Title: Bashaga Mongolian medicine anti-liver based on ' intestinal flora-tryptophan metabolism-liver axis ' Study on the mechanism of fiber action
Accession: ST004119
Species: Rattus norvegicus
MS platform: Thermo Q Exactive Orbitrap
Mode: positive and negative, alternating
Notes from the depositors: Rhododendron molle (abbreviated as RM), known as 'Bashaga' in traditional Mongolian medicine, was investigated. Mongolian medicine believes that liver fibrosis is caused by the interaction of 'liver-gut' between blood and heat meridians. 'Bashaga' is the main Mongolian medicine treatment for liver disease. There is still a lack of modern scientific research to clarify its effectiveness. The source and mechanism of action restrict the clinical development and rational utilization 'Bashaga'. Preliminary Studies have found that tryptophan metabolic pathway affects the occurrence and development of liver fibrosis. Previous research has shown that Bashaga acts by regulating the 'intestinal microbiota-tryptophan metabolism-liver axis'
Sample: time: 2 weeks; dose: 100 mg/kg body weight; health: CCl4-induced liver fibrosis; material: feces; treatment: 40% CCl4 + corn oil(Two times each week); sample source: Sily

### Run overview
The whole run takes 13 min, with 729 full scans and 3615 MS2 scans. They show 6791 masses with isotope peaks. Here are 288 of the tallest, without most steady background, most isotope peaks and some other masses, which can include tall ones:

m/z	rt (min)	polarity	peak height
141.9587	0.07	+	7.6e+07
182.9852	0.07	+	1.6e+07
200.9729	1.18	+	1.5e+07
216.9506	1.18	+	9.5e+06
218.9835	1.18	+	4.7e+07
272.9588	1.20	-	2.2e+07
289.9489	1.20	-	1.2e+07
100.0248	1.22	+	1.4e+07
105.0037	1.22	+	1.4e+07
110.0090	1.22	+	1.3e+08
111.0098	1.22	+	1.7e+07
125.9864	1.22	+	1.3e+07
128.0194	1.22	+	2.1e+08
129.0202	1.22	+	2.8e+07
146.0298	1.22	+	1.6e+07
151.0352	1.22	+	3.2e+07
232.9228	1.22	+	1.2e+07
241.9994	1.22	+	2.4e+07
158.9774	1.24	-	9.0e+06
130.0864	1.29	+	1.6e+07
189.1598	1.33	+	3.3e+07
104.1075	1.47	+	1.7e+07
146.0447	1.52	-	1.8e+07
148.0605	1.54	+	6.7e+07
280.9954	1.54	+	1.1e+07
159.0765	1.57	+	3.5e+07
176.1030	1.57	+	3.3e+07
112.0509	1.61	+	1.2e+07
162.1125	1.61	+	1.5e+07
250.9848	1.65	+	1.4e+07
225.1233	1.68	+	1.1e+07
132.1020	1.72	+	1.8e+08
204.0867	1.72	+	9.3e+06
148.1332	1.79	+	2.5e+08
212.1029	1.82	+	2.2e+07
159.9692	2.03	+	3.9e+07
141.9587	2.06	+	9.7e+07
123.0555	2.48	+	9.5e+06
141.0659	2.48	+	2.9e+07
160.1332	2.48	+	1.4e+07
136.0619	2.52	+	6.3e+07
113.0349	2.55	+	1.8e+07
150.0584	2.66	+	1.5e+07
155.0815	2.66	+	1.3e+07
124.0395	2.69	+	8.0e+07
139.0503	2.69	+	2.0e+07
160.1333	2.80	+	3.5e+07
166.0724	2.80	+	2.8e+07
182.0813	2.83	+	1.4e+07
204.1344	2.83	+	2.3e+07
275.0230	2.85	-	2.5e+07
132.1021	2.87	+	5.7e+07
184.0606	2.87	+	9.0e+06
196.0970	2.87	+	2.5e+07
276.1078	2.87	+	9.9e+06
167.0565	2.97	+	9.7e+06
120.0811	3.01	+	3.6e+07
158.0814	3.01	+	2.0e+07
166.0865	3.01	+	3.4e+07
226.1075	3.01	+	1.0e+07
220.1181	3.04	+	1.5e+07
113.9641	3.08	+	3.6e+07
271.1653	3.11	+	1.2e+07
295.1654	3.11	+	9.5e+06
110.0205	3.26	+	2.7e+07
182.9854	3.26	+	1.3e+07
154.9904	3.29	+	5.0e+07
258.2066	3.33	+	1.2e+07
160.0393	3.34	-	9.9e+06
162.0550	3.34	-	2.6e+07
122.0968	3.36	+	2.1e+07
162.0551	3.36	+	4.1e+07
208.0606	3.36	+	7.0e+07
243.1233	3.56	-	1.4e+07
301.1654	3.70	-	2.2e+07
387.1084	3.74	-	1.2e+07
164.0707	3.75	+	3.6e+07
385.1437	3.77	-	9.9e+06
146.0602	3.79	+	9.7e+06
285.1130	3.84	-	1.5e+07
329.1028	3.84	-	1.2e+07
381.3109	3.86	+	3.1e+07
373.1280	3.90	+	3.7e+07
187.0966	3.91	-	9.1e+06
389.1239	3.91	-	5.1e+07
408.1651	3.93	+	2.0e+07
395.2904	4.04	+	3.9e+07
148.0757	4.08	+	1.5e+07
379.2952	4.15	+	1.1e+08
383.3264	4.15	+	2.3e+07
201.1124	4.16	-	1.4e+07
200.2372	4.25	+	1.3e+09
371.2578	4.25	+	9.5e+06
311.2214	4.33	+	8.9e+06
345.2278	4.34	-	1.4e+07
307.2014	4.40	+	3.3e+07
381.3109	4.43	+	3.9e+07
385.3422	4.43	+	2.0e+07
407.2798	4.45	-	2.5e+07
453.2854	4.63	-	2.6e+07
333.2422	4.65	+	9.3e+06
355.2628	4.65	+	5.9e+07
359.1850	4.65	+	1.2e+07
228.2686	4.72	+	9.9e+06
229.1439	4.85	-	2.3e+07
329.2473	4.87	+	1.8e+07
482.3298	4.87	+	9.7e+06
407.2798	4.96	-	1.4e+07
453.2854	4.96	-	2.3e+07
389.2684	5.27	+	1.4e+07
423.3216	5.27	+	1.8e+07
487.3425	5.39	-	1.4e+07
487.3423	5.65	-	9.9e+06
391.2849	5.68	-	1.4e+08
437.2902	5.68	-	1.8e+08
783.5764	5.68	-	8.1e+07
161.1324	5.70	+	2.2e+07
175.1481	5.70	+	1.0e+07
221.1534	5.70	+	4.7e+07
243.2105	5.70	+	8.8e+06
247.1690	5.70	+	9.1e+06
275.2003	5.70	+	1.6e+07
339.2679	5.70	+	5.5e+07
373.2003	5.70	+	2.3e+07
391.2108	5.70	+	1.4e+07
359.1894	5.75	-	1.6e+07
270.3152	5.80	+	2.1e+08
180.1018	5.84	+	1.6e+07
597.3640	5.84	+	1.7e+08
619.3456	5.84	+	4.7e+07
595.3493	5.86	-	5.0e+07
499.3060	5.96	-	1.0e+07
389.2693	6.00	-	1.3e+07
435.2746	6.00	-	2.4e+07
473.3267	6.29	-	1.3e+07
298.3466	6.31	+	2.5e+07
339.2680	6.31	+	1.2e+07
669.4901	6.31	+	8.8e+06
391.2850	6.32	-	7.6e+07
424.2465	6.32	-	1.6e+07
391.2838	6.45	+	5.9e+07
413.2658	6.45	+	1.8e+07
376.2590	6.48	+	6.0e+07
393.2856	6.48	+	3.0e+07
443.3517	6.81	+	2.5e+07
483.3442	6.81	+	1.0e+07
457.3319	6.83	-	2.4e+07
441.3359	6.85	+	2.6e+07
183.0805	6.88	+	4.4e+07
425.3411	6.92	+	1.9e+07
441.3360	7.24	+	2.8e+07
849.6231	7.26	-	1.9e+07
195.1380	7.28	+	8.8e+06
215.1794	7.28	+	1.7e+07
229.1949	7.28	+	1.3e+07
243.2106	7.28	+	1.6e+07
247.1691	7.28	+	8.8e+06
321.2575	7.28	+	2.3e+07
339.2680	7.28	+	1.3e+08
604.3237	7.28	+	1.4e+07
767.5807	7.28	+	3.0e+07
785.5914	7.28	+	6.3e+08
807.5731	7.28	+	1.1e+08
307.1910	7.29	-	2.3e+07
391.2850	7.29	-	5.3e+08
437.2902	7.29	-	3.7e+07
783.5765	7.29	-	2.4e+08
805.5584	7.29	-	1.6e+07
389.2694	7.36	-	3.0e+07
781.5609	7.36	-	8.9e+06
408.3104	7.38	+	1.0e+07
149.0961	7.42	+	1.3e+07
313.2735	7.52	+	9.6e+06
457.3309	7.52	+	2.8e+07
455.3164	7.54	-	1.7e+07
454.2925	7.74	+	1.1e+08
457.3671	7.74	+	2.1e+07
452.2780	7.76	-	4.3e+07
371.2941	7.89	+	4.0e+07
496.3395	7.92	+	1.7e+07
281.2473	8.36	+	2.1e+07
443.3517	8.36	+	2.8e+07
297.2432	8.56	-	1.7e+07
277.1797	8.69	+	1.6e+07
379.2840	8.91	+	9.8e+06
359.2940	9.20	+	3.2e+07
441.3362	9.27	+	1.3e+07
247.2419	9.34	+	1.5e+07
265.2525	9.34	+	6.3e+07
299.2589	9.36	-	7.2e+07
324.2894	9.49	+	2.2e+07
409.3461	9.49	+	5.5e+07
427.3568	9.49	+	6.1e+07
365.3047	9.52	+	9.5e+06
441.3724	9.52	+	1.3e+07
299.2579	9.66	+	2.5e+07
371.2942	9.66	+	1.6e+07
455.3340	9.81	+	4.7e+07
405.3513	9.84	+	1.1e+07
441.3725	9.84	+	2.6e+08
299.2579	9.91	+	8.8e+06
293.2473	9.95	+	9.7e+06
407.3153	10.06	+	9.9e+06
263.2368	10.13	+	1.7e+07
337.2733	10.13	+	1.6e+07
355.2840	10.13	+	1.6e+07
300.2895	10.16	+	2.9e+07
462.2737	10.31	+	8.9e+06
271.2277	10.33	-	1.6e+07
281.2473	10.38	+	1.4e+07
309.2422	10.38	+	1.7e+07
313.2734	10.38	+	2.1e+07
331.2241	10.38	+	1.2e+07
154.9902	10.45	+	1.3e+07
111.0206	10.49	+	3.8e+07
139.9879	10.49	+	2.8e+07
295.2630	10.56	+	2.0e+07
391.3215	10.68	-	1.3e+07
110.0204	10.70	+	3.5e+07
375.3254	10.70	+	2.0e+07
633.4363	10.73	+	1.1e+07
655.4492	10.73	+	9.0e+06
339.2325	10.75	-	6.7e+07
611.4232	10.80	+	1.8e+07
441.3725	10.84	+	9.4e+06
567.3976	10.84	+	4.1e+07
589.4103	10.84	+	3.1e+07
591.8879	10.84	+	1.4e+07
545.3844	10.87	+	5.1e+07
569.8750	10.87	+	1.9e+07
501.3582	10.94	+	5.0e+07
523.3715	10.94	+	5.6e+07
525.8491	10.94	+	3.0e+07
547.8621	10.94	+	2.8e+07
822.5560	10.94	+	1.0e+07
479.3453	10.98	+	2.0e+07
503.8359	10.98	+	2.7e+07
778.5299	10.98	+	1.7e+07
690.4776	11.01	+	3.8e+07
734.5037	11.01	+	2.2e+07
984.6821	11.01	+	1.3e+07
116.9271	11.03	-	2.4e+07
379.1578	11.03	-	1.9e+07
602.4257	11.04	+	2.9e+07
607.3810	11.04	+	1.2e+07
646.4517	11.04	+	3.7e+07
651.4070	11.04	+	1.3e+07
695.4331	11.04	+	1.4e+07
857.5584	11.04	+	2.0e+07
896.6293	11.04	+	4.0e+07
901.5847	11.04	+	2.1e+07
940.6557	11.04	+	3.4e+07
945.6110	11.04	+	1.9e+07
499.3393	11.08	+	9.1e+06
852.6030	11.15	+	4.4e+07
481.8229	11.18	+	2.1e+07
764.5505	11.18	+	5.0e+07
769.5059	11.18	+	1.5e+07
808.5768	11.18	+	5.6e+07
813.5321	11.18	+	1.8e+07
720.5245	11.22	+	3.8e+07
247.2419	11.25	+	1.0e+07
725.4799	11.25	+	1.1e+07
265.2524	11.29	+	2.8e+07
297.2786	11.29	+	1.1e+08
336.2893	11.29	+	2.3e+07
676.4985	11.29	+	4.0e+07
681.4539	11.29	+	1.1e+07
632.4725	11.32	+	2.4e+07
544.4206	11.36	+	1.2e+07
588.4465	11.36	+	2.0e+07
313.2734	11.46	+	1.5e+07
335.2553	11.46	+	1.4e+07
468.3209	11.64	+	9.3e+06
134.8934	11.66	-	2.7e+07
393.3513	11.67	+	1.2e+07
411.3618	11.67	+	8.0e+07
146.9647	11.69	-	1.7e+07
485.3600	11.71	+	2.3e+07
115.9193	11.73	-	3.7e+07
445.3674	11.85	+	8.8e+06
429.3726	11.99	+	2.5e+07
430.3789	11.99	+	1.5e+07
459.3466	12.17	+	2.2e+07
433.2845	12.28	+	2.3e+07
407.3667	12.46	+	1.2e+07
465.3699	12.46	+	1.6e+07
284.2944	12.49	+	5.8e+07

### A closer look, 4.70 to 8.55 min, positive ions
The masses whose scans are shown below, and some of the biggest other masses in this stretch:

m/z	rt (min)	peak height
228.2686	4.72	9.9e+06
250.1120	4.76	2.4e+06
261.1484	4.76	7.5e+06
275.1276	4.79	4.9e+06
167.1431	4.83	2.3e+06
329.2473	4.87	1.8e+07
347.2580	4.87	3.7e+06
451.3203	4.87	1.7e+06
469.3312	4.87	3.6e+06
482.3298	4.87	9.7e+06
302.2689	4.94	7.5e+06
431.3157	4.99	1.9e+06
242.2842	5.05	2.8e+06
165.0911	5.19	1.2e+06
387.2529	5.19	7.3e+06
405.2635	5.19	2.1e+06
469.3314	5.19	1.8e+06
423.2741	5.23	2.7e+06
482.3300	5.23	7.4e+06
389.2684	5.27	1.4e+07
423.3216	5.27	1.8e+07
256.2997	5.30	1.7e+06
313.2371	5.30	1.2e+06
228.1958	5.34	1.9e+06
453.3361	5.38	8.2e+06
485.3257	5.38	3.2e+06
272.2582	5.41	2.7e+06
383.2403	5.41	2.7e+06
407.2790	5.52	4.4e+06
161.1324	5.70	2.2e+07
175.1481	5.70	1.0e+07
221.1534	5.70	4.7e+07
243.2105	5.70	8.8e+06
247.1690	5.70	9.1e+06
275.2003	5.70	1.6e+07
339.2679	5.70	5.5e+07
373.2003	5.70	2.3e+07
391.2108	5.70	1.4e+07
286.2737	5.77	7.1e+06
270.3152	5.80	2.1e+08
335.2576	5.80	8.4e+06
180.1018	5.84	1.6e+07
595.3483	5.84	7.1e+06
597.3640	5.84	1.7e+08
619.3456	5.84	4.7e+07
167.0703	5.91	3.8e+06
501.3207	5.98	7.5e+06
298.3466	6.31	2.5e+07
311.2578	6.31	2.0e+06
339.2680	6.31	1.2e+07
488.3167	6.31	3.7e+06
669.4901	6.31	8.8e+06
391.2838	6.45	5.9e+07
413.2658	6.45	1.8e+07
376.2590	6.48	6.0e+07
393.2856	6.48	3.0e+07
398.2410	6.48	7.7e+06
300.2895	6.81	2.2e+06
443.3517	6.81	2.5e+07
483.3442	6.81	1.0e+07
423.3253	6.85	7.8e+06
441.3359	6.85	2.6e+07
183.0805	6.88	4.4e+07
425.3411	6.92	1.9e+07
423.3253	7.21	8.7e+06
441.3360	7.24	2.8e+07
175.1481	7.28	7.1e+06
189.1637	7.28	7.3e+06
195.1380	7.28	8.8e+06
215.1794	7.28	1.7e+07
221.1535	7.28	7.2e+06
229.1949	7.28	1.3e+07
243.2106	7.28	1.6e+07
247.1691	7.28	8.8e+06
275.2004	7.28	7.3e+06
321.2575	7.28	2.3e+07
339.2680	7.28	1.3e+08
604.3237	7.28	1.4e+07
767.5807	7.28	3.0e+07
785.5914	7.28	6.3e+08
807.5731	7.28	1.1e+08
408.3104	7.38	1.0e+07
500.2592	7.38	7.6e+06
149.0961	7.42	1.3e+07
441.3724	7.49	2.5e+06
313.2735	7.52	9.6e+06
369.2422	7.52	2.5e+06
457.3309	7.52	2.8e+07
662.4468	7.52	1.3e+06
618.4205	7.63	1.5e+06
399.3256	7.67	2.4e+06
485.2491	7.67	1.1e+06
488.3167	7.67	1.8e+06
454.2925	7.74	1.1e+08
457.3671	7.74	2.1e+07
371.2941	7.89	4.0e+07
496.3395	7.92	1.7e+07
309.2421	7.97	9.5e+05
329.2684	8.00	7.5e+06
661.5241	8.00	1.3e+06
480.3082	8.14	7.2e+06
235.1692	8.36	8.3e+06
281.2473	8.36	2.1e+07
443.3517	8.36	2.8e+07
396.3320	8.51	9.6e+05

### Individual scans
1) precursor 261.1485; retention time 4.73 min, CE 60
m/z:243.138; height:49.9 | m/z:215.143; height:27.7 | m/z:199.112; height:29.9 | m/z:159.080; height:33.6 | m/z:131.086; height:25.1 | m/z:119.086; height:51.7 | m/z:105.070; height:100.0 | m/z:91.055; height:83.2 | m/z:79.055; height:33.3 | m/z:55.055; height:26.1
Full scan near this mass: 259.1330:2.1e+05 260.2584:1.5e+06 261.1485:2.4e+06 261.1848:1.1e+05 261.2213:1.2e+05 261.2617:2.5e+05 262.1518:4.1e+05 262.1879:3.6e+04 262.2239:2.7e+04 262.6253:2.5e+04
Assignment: Composition C16H21O3+; not identified further. Estimated probability 1.00.
Assigned peaks:
55.055 = C4H7+
79.055 = C6H7+ loss of C10H14O3
91.055 = C7H7+ loss of C9H14O3
105.070 = C8H9+ loss of C8H12O3
119.086 = C9H11+ loss of C7H10O3
131.086 = C10H11+ loss of C6H10O3
159.080 = C11H11O+ loss of C5H10O2
199.112 = C14H15O+ loss of C2H6O2
215.143 = C15H19O+ loss of CH2O2

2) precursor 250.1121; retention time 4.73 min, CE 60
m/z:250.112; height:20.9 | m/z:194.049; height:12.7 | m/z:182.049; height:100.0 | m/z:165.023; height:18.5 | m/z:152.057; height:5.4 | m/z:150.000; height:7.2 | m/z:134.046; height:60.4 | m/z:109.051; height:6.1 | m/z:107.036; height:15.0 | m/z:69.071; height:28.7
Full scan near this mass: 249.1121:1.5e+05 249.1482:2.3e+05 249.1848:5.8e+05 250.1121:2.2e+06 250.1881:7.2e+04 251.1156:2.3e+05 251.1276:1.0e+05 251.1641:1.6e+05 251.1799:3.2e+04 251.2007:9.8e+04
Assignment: Ion C11H16N5S+, likely [M+H]+ of C11H15N5S; structure open. Estimated probability 0.95. Class: Imidazopyrimidines.
Assigned peaks:
69.071 = C5H9+ loss of C6H7N5S
107.036 = C4H3N4+ loss of C7H13NS
109.051 = C4H5N4+ loss of C7H11NS
134.046 = C5H4N5+ loss of C6H12S
165.023 = C6H5N4S+ loss of C5H11N
182.049 = C6H8N5S+ loss of C5H8
194.049 = C7H8N5S+ loss of C4H8
250.112 = C11H16N5S+ (precursor)
Ranked candidates for C11H15N5S [M+H]+:
N-(3-methylbut-2-enyl)-2-methylsulfanyl-7H-purin-6-amine, CSc1nc(NCC=C(C)C)c2[nH]cnc2n1 34%
other 66%

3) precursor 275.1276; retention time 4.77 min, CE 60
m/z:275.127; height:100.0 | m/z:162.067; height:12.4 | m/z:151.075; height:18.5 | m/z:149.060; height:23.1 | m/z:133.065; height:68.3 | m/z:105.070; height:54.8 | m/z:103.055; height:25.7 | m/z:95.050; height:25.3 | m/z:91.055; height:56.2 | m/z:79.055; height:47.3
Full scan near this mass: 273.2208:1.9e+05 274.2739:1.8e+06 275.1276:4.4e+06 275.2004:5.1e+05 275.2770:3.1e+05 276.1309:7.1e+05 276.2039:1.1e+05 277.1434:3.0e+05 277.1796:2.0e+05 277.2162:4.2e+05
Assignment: Small ions: 105.070 C8H9+, 103.055 C8H7+, 95.050 C6H7O+, 91.055 C7H7+, 79.055 C6H7+. Formula: undetermined. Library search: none.

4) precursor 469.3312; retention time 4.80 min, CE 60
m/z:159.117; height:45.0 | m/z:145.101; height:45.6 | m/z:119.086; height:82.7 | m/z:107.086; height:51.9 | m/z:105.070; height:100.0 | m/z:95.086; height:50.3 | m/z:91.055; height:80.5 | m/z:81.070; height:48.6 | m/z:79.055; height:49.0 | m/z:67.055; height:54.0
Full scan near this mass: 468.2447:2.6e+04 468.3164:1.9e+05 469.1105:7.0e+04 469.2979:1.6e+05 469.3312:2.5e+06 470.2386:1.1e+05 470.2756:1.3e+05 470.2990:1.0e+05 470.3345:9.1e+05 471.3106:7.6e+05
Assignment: Composition C30H45O4+; not identified further. Estimated probability 0.99.
Assigned peaks:
67.055 = C5H7+
79.055 = C6H7+
81.070 = C6H9+
91.055 = C7H7+
95.086 = C7H11+
105.070 = C8H9+
107.086 = C8H11+
119.086 = C9H11+
145.101 = C11H13+
159.117 = C12H15+

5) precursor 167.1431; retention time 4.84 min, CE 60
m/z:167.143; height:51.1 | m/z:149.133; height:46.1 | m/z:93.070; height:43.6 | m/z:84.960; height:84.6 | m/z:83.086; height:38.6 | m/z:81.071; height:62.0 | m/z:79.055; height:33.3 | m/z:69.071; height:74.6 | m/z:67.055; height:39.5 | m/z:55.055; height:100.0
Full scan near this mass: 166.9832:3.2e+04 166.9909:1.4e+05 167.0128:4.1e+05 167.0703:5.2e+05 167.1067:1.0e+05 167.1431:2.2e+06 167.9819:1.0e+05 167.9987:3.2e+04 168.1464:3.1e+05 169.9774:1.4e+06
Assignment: Composition C11H19O+; not identified further. Estimated probability 1.00.
Assigned peaks:
55.055 = C4H7+ loss of C7H12O
67.055 = C5H7+ loss of C6H12O
69.071 = C5H9+ loss of C6H10O
79.055 = C6H7+ loss of C5H12O
81.071 = C6H9+ loss of C5H10O
83.086 = C6H11+ loss of C5H8O
93.070 = C7H9+ loss of C4H10O
149.133 = C11H17+ loss of H2O
167.143 = C11H19O+ (precursor)

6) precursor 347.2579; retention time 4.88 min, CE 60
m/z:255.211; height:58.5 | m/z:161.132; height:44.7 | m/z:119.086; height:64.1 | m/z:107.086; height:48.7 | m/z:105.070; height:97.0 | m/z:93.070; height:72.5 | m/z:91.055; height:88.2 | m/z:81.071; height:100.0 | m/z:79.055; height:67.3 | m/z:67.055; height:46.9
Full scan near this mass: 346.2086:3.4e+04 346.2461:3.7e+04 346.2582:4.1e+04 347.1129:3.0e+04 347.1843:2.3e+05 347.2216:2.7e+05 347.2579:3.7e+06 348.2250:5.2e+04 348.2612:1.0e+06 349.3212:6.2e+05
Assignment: Composition C22H35O3+; not identified further. Estimated probability 1.00. Class: Steroids and steroid derivatives.
Assigned peaks:
67.055 = C5H7+
79.055 = C6H7+
81.071 = C6H9+
91.055 = C7H7+
93.070 = C7H9+
105.070 = C8H9+
107.086 = C8H11+
119.086 = C9H11+
161.132 = C12H17+ loss of C10H18O3
255.211 = C19H27+ loss of C3H8O3

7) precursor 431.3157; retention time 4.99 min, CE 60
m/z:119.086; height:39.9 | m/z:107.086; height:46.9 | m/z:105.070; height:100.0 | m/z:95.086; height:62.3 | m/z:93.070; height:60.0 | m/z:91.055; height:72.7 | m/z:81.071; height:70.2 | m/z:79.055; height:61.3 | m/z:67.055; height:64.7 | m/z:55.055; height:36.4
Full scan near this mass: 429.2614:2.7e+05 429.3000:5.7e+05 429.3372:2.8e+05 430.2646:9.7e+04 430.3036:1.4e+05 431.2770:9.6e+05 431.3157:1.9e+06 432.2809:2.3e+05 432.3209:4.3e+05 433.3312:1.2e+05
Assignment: Ion C27H43O4+, likely [M+H]+ of C27H42O4; structure open. Estimated probability 0.75. Class: Steroids and steroid derivatives.
Assigned peaks:
55.055 = C4H7+
67.055 = C5H7+
79.055 = C6H7+
81.071 = C6H9+
91.055 = C7H7+
93.070 = C7H9+
95.086 = C7H11+
105.070 = C8H9+
107.086 = C8H11+
119.086 = C9H11+

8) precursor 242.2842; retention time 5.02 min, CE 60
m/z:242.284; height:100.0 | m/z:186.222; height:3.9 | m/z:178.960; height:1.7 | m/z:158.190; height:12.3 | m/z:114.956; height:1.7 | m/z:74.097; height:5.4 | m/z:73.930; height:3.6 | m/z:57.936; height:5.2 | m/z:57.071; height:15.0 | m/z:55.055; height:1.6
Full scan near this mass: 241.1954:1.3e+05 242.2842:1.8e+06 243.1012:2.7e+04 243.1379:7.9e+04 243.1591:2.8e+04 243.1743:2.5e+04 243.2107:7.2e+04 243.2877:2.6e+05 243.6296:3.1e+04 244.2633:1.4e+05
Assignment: Composition C16H36N+; not identified further. Estimated probability 1.00. Class: Organonitrogen compounds.
Assigned peaks:
55.055 = C4H7+
57.071 = C4H9+ loss of C12H27N
74.097 = C4H12N+ loss of C12H24
158.190 = C10H24N+ loss of C6H12
186.222 = C12H28N+ loss of C4H8
242.284 = C16H36N+ (precursor)

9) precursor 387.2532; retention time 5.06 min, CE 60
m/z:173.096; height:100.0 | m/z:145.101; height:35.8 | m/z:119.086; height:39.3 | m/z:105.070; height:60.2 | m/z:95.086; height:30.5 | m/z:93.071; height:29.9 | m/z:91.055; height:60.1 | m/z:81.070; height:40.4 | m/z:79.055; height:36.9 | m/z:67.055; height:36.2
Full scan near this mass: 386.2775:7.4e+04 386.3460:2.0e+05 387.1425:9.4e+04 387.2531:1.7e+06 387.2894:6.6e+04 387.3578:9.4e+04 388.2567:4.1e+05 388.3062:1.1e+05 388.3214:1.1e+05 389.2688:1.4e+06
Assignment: Composition C24H35O4+; not identified further. Estimated probability 1.00.
Assigned peaks:
67.055 = C5H7+
79.055 = C6H7+
81.070 = C6H9+
91.055 = C7H7+
93.071 = C7H9+
95.086 = C7H11+
105.070 = C8H9+
119.086 = C9H11+
145.101 = C11H13+
173.096 = C12H13O+

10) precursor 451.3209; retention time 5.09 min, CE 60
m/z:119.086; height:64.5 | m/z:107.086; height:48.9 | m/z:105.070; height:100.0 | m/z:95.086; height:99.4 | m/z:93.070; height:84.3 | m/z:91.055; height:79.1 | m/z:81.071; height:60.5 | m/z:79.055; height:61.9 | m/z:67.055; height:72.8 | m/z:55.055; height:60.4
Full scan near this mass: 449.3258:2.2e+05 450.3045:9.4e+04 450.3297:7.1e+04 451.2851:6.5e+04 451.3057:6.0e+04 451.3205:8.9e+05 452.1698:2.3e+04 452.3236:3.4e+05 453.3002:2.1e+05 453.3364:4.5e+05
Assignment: Composition C30H43O3+; not identified further. Estimated probability 1.00.
Assigned peaks:
55.055 = C4H7+
67.055 = C5H7+
79.055 = C6H7+
81.071 = C6H9+
91.055 = C7H7+
93.070 = C7H9+
95.086 = C7H11+
105.070 = C8H9+
107.086 = C8H11+
119.086 = C9H11+

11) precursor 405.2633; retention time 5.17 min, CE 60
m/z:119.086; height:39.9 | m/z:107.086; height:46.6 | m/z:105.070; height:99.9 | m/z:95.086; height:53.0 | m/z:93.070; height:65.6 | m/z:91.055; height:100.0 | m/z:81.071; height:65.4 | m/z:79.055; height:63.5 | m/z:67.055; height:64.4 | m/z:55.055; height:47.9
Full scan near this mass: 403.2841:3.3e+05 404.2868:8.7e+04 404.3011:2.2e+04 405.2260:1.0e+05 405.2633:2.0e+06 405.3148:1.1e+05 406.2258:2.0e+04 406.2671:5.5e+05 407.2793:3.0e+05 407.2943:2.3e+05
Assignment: Composition C24H37O5+; not identified further. Estimated probability 0.99.
Assigned peaks:
55.055 = C4H7+
67.055 = C5H7+
79.055 = C6H7+
81.071 = C6H9+
91.055 = C7H7+
93.070 = C7H9+
95.086 = C7H11+
105.070 = C8H9+
107.086 = C8H11+
119.086 = C9H11+

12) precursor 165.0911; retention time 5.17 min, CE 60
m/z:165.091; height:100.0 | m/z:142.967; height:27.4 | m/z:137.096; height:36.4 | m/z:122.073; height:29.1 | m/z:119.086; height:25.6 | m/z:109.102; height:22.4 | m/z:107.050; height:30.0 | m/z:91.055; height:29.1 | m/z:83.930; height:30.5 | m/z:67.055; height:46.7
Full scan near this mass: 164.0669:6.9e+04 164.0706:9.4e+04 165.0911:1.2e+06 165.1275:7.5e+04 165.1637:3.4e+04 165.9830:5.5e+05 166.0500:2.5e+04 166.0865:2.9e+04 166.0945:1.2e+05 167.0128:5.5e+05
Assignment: Composition C10H13O2+; not identified further. Estimated probability 0.99.
Assigned peaks:
67.055 = C5H7+ loss of C5H6O2
91.055 = C7H7+ loss of C3H6O2
107.050 = C7H7O+ loss of C3H6O
109.102 = C8H13+ loss of C2O2
119.086 = C9H11+ loss of CH2O2
122.073 = C8H10O+•
137.096 = C9H13O+ loss of CO
165.091 = C10H13O2+ (precursor)
Ranked candidates for C10H12O2 [M+H]+:
Duroquinone, CC1=C(C)C(=O)C(C)=C(C)C1=O 25%
CC1=C2CCC(C)C=C2OC1=O 3%
other 72%

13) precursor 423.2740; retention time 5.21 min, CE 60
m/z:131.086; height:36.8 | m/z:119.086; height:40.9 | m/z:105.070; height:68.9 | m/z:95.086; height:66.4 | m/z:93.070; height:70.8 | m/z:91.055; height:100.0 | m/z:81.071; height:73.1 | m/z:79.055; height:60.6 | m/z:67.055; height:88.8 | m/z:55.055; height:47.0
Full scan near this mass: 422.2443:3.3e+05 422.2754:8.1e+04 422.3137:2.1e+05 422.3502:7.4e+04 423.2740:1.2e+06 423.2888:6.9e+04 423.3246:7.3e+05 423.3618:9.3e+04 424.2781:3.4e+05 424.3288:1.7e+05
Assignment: Composition C24H39O6+; not identified further. Estimated probability 0.97.
Assigned peaks:
55.055 = C4H7+
67.055 = C5H7+
79.055 = C6H7+
81.071 = C6H9+
91.055 = C7H7+
93.070 = C7H9+
95.086 = C7H11+
105.070 = C8H9+
119.086 = C9H11+
131.086 = C10H11+

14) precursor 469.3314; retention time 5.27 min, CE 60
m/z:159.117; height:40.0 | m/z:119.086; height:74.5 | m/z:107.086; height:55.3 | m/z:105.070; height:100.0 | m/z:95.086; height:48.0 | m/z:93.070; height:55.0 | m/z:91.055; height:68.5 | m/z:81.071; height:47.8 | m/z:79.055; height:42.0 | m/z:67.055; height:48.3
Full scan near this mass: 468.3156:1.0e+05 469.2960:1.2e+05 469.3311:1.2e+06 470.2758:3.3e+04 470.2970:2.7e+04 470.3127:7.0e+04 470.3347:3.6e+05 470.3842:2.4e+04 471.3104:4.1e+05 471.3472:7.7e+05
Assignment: Composition C30H45O4+; not identified further. Estimated probability 0.99.
Assigned peaks:
67.055 = C5H7+
79.055 = C6H7+
81.071 = C6H9+
91.055 = C7H7+
93.070 = C7H9+
95.086 = C7H11+
105.070 = C8H9+
107.086 = C8H11+
119.086 = C9H11+
159.117 = C12H15+

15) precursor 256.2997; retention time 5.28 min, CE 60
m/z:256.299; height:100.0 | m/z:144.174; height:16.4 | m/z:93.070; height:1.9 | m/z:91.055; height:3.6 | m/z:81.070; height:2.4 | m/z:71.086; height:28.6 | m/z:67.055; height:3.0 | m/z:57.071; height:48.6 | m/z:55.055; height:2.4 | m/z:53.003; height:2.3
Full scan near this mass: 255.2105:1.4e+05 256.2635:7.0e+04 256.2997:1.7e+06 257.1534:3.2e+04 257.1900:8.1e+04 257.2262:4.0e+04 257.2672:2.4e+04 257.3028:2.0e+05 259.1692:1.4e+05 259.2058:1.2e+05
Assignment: Composition C17H38N+; not identified further. Estimated probability 1.00. Class: Organonitrogen compounds.
Assigned peaks:
55.055 = C4H7+
57.071 = C4H9+ loss of C13H29N
71.086 = C5H11+ loss of C12H27N
144.174 = C9H22N+ loss of C8H16
256.299 = C17H38N+ (precursor)

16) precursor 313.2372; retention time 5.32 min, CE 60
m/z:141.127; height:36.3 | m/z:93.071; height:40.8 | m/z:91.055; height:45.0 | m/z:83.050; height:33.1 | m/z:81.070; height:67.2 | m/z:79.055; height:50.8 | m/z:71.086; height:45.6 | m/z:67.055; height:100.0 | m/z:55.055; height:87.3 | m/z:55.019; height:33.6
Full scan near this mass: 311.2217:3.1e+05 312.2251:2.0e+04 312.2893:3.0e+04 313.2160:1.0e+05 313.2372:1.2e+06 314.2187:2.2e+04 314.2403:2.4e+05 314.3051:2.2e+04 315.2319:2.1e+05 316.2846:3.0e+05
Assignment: Composition C18H33O4+; not identified further. Estimated probability 1.00.
Assigned peaks:
55.019 = C3H3O+
55.055 = C4H7+
67.055 = C5H7+
71.086 = C5H11+
79.055 = C6H7+
81.070 = C6H9+
83.050 = C5H7O+
91.055 = C7H7+
93.071 = C7H9+
141.127 = C9H17O+ loss of C9H16O3

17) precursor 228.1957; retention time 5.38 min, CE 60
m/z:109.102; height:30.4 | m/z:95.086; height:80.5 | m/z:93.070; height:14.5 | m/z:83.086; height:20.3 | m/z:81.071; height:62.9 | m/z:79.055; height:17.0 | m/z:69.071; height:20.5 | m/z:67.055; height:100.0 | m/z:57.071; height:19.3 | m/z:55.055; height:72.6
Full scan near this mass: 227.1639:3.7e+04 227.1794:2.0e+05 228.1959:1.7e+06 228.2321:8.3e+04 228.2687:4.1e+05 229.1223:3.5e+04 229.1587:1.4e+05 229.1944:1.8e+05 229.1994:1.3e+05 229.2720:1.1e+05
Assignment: Composition C13H26NO2+; not identified further. Estimated probability 1.00.
Assigned peaks:
55.055 = C4H7+ loss of C9H19NO2
57.071 = C4H9+ loss of C9H17NO2
67.055 = C5H7+ loss of C8H19NO2
69.071 = C5H9+ loss of C8H17NO2
79.055 = C6H7+
81.071 = C6H9+ loss of C7H17NO2
83.086 = C6H11+ loss of C7H15NO2
93.070 = C7H9+
95.086 = C7H11+ loss of C6H15NO2
109.102 = C8H13+ loss of C5H13NO2

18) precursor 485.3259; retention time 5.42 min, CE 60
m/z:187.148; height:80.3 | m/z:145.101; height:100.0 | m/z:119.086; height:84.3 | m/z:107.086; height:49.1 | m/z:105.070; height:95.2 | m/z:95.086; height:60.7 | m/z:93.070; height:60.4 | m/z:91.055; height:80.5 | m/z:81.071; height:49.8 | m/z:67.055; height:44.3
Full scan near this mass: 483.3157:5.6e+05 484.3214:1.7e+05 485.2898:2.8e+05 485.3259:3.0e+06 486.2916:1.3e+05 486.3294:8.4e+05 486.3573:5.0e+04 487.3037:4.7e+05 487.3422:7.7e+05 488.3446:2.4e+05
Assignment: Composition C30H45O5+; not identified further. Estimated probability 1.00.
Assigned peaks:
67.055 = C5H7+
81.071 = C6H9+
91.055 = C7H7+
93.070 = C7H9+
95.086 = C7H11+
105.070 = C8H9+
107.086 = C8H11+
119.086 = C9H11+
145.101 = C11H13+

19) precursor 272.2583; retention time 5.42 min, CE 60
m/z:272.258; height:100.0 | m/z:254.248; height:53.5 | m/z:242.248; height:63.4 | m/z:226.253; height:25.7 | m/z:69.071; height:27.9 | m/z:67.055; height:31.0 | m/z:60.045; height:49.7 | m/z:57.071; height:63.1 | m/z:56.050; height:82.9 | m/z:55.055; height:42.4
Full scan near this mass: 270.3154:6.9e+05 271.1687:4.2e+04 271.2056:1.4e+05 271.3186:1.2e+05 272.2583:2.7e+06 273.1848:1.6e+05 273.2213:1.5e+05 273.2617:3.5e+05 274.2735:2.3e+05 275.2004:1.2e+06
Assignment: Composition C16H34NO2+; not identified further. Estimated probability 1.00.
Assigned peaks:
55.055 = C4H7+
56.050 = C3H6N+
57.071 = C4H9+
60.045 = C2H6NO+
67.055 = C5H7+
69.071 = C5H9+
242.248 = C15H32NO+ loss of CH2O
272.258 = C16H34NO2+ (precursor)

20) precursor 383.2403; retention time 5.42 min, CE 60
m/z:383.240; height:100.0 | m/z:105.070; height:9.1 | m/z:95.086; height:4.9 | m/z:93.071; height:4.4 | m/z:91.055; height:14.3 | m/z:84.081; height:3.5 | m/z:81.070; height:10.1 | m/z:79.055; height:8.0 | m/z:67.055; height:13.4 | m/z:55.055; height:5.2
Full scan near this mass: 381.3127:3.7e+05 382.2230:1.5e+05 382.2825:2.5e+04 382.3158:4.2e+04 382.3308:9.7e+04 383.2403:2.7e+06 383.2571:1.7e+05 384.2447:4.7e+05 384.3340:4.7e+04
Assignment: Small ions: 105.070 C8H9+, 95.086 C7H11+, 91.055 C7H7+, 84.081 C5H10N+, 81.070 C6H9+, 79.055 C6H7+. Formula: undetermined. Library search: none.

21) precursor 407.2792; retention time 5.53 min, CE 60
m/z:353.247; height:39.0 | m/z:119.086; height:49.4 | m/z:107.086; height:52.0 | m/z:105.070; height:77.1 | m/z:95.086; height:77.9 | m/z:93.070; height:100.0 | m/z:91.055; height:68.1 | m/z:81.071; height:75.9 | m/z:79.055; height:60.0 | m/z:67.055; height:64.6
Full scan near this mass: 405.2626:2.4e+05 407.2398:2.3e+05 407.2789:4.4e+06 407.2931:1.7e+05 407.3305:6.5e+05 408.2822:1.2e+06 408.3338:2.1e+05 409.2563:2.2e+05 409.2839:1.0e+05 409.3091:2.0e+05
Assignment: Composition C24H39O5+; not identified further. Estimated probability 1.00. Class: Steroids and steroid derivatives.
Assigned peaks:
67.055 = C5H7+
79.055 = C6H7+
81.071 = C6H9+
91.055 = C7H7+
93.070 = C7H9+
95.086 = C7H11+
105.070 = C8H9+
107.086 = C8H11+
119.086 = C9H11+

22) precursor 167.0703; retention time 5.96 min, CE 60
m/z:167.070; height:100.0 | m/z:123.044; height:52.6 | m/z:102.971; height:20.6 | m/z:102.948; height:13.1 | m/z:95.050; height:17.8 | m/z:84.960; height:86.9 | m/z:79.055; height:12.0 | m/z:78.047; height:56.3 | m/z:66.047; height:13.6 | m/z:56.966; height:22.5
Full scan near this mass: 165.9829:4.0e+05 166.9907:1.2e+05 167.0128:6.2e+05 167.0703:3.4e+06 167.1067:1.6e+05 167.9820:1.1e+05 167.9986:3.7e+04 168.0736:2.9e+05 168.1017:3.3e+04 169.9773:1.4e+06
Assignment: Composition C9H11O3+; not identified further. Estimated probability 0.99.
Assigned peaks:
78.047 = C6H6+•
79.055 = C6H7+ loss of C3H4O3
95.050 = C6H7O+ loss of C3H4O2
123.044 = C7H7O2+ loss of C2H4O
167.070 = C9H11O3+ (precursor)

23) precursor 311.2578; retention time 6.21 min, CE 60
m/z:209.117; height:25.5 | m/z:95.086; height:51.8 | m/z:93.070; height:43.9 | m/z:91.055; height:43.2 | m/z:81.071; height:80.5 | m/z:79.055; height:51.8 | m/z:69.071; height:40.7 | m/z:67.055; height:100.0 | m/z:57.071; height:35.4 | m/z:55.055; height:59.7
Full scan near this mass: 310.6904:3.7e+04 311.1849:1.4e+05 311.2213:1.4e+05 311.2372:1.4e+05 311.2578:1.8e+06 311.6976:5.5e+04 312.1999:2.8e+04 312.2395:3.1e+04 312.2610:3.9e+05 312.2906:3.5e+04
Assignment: Tentatively the lipid FA 18:2;O methyl ester (C19H34O3, [M+H]+). Estimated probability 0.52.
Assigned peaks:
55.055 = C4H7+
57.071 = C4H9+
67.055 = C5H7+
69.071 = C5H9+
79.055 = C6H7+
81.071 = C6H9+
91.055 = C7H7+
93.070 = C7H9+
95.086 = C7H11+

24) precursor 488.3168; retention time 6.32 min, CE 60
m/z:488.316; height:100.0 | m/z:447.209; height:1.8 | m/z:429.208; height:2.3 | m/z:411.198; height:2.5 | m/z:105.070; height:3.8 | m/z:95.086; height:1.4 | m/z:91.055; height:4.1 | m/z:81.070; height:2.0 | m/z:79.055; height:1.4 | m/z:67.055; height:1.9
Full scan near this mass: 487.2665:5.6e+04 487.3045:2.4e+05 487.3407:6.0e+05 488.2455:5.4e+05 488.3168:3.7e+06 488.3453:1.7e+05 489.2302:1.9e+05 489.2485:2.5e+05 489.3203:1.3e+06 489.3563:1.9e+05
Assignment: Tentatively CSCCNC(=O)CCC(C)C1CCC2C3CCC4CC(O)CCC4(C)C3CC(O)C12C (C27H47NO3S, [M+Na]+). Estimated probability 0.51. Class: Steroids and steroid derivatives. Another ion of the same compound would help confirm this.
Assigned peaks:
67.055 = C5H7+
79.055 = C6H7+
81.070 = C6H9+
91.055 = C7H7+
95.086 = C7H11+
105.070 = C8H9+
488.316 = C27H47NNaO3S+ (precursor)

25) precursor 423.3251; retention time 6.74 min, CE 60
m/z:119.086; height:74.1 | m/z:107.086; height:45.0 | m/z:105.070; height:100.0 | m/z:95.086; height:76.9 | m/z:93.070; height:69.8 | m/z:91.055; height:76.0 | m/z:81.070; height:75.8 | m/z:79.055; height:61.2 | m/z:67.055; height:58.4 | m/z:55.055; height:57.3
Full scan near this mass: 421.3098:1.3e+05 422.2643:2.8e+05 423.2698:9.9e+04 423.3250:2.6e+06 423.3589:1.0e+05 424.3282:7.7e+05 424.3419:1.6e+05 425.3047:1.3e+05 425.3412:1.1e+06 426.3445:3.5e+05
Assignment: Small ions: 119.086 C9H11+, 107.086 C8H11+, 105.070 C8H9+, 95.086 C7H11+, 93.070 C7H9+, 91.055 C7H7+, 81.070 C6H9+, 79.055 C6H7+. Formula: undetermined. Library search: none.

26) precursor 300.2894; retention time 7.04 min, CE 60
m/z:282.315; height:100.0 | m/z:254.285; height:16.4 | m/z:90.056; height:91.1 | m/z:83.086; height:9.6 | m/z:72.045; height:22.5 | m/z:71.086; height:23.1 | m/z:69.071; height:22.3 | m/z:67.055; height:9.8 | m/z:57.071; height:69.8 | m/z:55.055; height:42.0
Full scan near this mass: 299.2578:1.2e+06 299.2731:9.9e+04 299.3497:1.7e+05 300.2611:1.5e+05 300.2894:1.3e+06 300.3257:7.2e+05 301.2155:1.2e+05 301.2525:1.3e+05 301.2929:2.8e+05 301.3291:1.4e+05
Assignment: Composition C18H38NO2+; not identified further. Estimated probability 0.99.
Assigned peaks:
55.055 = C4H7+
57.071 = C4H9+
67.055 = C5H7+
69.071 = C5H9+
71.086 = C5H11+
72.045 = C3H6NO+
83.086 = C6H11+
90.056 = C3H8NO2+
254.285 = C17H36N+ loss of CH2O2

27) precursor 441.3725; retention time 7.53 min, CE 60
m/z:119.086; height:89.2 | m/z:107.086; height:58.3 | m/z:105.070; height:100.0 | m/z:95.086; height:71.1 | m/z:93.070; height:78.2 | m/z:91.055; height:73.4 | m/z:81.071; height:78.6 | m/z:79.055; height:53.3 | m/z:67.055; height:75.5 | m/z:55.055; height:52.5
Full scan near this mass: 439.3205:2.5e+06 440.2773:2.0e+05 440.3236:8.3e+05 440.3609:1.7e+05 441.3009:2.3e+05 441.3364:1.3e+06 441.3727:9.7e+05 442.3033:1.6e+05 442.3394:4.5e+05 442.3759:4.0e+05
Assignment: Ion C30H49O2+, likely [M+H]+ of C30H48O2; structure open. Estimated probability 0.81. Class: Prenol lipids. The spectrum may be mixed.
Assigned peaks:
55.055 = C4H7+
67.055 = C5H7+
79.055 = C6H7+
81.071 = C6H9+
91.055 = C7H7+
93.070 = C7H9+
95.086 = C7H11+
105.070 = C8H9+
107.086 = C8H11+
119.086 = C9H11+
Ranked candidates for C30H48O2 [M+H]+:
Soyaspongenol C, CC1(C)C=CC2(C)CCC3(C)C(=CCC4C5(C)CCC(O)C(C)(CO)C5CCC43C)C2C1 8%
betulone, C=C(C)C1CCC2(CO)CCC3(C)C(CCC4C5(C)CCC(=O)C(C)(C)C5CCC43C)C12 8%
allobetulone, CC1(C)CCC23CCC4(C)C(CCC5C6(C)CCC(=O)C(C)(C)C6CCC54C)C2C1OC3 6%
other 78%

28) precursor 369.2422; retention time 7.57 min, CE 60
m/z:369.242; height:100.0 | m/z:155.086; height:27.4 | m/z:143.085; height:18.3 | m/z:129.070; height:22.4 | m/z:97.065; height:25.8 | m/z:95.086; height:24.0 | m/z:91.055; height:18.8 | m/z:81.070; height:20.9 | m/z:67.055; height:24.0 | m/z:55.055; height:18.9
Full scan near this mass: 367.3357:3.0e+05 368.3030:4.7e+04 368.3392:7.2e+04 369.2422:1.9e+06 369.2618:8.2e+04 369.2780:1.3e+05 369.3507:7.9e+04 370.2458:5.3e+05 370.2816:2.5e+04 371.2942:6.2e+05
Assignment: Small ions: 129.070 C10H9+, 97.065 C6H9O+, 95.086 C7H11+, 91.055 C7H7+, 81.070 C6H9+. Formula: undetermined. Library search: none.

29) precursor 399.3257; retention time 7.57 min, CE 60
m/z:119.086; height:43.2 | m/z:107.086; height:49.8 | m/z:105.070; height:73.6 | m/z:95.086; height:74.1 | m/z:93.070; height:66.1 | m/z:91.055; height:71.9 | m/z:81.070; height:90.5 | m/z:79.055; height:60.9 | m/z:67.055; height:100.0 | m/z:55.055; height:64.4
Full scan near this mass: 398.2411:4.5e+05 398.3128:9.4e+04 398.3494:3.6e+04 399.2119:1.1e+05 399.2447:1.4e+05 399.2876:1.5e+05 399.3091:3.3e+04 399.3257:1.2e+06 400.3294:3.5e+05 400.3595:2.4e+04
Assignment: Small ions: 119.086 C9H11+, 107.086 C8H11+, 105.070 C8H9+, 95.086 C7H11+, 93.070 C7H9+, 91.055 C7H7+, 81.070 C6H9+, 79.055 C6H7+. Formula: undetermined. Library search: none.

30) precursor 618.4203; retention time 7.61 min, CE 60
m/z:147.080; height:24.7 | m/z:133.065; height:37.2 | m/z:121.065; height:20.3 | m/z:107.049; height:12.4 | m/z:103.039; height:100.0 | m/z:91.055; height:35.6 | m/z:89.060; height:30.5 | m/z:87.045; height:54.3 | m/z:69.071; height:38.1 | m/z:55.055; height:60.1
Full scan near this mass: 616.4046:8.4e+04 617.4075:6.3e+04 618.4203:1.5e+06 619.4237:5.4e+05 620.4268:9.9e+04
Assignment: Small ions: 121.065 C8H9O+, 107.049 C7H7O+, 103.039 C4H7O3+, 91.055 C7H7+, 89.060 C4H9O2+, 87.045 C4H7O2+. Formula: undetermined. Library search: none.

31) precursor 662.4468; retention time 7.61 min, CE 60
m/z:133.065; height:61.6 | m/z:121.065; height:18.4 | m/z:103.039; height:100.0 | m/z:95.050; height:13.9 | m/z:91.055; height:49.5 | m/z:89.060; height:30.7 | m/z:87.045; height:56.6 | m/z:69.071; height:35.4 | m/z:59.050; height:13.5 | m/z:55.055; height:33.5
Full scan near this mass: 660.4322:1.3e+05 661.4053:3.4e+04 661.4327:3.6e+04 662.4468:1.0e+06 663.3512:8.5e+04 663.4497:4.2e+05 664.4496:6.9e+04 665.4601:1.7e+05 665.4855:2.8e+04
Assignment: Tentative formulas, best first: C34H64NO11+ 0.79. If C34H64NO11+: fragments: 133.065 C9H9O+, 121.065 C8H9O+, 103.039 C4H7O3+, 95.050 C6H7O+, 91.055 C7H7+, 89.060 C4H9O2+, 87.045 C4H7O2+, 69.071 C5H9+, 59.050 C3H7O+, 55.055 C4H7+. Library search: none.

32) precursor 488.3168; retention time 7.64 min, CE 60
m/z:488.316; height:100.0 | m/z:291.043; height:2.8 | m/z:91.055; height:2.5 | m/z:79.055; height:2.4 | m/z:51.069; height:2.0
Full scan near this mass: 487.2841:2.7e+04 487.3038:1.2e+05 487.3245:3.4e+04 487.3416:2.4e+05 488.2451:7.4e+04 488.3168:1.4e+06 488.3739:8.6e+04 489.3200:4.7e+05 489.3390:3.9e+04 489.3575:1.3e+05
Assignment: Composition C27H47NNaO3S+; not identified further. Estimated probability 0.95. Class: Steroids and steroid derivatives. Another ion of the same compound would help confirm this.
Assigned peaks:
79.055 = C6H7+
91.055 = C7H7+
488.316 = C27H47NNaO3S+ (precursor)

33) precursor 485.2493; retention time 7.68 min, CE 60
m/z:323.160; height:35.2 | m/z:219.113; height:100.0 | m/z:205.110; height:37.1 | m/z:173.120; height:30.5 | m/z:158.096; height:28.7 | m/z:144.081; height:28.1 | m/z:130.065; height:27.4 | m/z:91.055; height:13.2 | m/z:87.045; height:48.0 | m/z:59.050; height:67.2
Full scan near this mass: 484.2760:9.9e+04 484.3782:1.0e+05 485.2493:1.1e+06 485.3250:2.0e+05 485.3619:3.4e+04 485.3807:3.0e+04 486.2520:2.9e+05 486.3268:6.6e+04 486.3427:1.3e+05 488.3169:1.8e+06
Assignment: Small ions: 130.065 C9H8N+, 91.055 C7H7+, 87.045 C4H7O2+. Formula: undetermined. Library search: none.

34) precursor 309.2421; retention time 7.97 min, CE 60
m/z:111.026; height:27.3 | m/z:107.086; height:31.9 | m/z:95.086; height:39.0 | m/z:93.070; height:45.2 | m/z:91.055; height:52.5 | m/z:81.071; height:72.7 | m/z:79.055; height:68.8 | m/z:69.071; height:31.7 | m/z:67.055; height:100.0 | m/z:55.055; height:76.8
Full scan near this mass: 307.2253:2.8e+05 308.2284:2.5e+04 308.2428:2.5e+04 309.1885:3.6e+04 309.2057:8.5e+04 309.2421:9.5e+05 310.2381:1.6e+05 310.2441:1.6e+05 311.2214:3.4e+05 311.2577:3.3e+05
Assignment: Tentatively the lipid MG 16:2 (C19H34O4, [M+H-H2O]+). Estimated probability 0.56.
Assigned peaks:
55.055 = C4H7+
67.055 = C5H7+
69.071 = C5H9+
79.055 = C6H7+
81.071 = C6H9+
91.055 = C7H7+
93.070 = C7H9+
95.086 = C7H11+
107.086 = C8H11+

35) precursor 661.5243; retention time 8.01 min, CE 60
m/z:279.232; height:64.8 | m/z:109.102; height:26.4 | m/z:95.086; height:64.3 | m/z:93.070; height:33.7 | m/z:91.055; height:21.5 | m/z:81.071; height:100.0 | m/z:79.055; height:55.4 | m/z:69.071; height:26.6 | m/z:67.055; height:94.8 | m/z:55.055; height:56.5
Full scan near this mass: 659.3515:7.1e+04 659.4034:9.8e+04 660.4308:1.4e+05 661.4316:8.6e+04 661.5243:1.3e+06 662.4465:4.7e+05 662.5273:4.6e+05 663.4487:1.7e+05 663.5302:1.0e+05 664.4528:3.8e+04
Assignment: Small ions: 109.102 C8H13+, 95.086 C7H11+, 93.070 C7H9+, 91.055 C7H7+, 81.071 C6H9+, 79.055 C6H7+, 67.055 C5H7+. Formula: undetermined. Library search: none.

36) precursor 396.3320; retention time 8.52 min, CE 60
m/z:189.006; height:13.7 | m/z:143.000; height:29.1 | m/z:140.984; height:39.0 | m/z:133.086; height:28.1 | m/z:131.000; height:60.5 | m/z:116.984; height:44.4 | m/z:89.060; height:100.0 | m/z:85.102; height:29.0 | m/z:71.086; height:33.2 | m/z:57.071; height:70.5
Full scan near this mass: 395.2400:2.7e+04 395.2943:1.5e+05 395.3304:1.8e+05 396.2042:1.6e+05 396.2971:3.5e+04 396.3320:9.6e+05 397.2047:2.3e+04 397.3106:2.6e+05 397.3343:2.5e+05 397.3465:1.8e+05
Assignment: Tentatively 2-[2-[2-[2-(2-decoxyethoxy)ethoxy]ethoxy]ethoxy]ethanol, CCCCCCCCCCOCCOCCOCCOCCOCCO or a related isomer (C20H42O6, [M+NH4]+). Estimated probability 0.50. Class: Organooxygen compounds. A better scan would help confirm this.
Assigned peaks:
57.071 = C4H9+
71.086 = C5H11+
85.102 = C6H13+
89.060 = C4H9O2+
133.086 = C6H13O3+
Ranked candidates for C20H42O6 [M+NH4]+:
2-[2-[2-[2-(2-decoxyethoxy)ethoxy]ethoxy]ethoxy]ethanol, CCCCCCCCCCOCCOCCOCCOCCOCCO 29%
CCCCCCCCC(C)OCCOCCOCCOCCOCCO 6%
CCCCCCC(C)CCOCCOCCOCCOCCOCCO 3%
other 62%

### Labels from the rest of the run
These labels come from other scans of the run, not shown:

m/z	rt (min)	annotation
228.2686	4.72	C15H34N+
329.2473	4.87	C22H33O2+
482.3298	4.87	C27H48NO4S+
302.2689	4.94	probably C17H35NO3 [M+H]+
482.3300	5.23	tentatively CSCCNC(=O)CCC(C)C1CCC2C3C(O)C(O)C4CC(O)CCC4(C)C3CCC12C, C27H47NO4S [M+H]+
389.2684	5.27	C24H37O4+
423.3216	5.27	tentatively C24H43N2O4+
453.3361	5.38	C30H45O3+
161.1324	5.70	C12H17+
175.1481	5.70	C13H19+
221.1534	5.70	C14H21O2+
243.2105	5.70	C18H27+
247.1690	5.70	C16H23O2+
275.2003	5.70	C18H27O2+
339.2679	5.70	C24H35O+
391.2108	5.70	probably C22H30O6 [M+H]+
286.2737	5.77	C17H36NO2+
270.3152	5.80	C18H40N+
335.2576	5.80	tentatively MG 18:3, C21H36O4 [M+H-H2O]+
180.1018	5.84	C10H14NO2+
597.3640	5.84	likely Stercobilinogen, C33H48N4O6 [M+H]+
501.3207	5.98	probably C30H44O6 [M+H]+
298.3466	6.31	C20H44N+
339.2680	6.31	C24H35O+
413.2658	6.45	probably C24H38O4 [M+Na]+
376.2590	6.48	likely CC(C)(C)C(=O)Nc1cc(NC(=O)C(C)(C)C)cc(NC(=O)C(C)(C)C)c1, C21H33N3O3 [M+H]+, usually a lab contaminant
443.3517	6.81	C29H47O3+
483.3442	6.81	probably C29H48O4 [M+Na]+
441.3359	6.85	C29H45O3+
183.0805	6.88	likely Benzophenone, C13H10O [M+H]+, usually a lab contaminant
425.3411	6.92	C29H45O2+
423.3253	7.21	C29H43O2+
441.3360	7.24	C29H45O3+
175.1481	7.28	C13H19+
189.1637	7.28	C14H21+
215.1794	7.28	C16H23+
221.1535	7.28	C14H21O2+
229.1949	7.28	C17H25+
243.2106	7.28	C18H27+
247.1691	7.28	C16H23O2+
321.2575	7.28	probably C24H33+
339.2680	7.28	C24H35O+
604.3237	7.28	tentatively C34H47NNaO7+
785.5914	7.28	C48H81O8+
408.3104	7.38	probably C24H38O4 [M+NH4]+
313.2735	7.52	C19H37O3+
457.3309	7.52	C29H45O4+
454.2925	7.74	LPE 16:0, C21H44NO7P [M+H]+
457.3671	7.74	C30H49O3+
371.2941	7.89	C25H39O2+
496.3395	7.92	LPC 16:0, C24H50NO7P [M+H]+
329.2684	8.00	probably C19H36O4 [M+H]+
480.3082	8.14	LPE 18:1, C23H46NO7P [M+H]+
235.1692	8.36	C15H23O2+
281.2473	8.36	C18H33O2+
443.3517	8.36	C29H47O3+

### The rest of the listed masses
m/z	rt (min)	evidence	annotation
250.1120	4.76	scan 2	probably C11H15N5S [M+H]+
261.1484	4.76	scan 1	C16H21O3+
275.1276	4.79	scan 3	unknown
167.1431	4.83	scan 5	C11H19O+
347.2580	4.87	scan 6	C22H35O3+
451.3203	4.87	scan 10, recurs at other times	C30H43O3+ (perhaps background, or a peak's tail)
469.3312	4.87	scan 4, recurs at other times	C30H45O4+ (perhaps background, or a peak's tail)
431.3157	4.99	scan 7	probably C27H42O4 [M+H]+
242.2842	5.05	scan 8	C16H36N+
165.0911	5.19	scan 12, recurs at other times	C10H13O2+ (perhaps background, or a peak's tail)
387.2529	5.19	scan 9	C24H35O4+
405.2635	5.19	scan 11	C24H37O5+
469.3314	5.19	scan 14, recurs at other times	C30H45O4+ (perhaps background, or a peak's tail)
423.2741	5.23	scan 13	C24H39O6+
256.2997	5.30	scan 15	C17H38N+
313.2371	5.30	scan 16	C18H33O4+
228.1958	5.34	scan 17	C13H26NO2+
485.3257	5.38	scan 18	C30H45O5+
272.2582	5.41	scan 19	C16H34NO2+
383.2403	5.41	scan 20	unknown
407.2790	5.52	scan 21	C24H39O5+
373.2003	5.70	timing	probably [M+H-H2O]+ of the molecule that gives 391.2108 (C22H30O6)
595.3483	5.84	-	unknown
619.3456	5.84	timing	probably [M+Na]+ of the molecule that gives 597.3640 (likely Stercobilinogen)
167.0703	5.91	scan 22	C9H11O3+
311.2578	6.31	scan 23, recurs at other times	tentatively FA 18:2;O methyl ester, C19H34O3 [M+H]+ (perhaps background, or a peak's tail)
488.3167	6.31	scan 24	tentatively CSCCNC(=O)CCC(C)C1CCC2C3CCC4CC(O)CCC4(C)C3CC(O)C12C, C27H47NO3S [M+Na]+
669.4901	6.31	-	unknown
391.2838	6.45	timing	probably [M+H]+ of the molecule that gives 413.2658 (C24H38O4)
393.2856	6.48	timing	probably [M+NH4]+ of the molecule that gives 376.2590 (C21H33N3O3), usually a lab contaminant
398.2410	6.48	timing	probably [M+Na]+ of the molecule that gives 376.2590 (C21H33N3O3), usually a lab contaminant
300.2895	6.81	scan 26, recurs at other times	C18H38NO2+ (perhaps background, or a peak's tail)
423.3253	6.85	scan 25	unknown
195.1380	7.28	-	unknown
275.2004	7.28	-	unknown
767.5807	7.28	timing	probably [M+H-H2O]+ of the molecule that gives 785.5914 (C48H80O8)
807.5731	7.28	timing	probably [M+Na]+ of the molecule that gives 785.5914 (C48H80O8)
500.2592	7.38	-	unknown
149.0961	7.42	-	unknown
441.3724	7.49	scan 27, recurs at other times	probably C30H48O2 [M+H]+ (the spectrum may be mixed) (perhaps background, or a peak's tail)
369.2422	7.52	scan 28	unknown
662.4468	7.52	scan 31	unknown
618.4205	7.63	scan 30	unknown
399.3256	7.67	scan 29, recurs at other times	unknown (perhaps background, or a peak's tail)
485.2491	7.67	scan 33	unknown
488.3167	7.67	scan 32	probably C27H47NNaO3S+
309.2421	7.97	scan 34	tentatively MG 16:2, C19H34O4 [M+H-H2O]+
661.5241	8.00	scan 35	unknown
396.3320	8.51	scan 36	tentatively 2-[2-[2-[2-(2-decoxyethoxy)ethoxy]ethoxy]ethoxy]ethanol or an isomer, C20H42O6 [M+NH4]+, usually a lab contaminant

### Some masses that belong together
- At 5.70 min, 2 masses probably come from one molecule, C22H30O6: 391.2108 [M+H]+ and 373.2003 [M+H-H2O]+.
- At 5.84 min, 2 masses probably come from one molecule, likely Stercobilinogen (C33H48N4O6): 597.3640 [M+H]+ and 619.3456 [M+Na]+.
- At 6.45 min, 2 masses probably come from one molecule, C24H38O4: 413.2658 [M+Na]+ and 391.2838 [M+H]+.
- At 6.48 min, 3 masses probably come from one molecule, likely CC(C)(C)C(=O)Nc1cc(NC(=O)C(C)(C)C)cc(NC(=O)C(C)(C)C)c1 (C21H33N3O3), usually a lab contaminant: 376.2590 [M+H]+, 398.2410 [M+Na]+ and 393.2856 [M+NH4]+.
- At 7.28 min, 3 masses probably come from one molecule, C48H80O8: 785.5914 [M+H]+, 807.5731 [M+Na]+ and 767.5807 [M+H-H2O]+.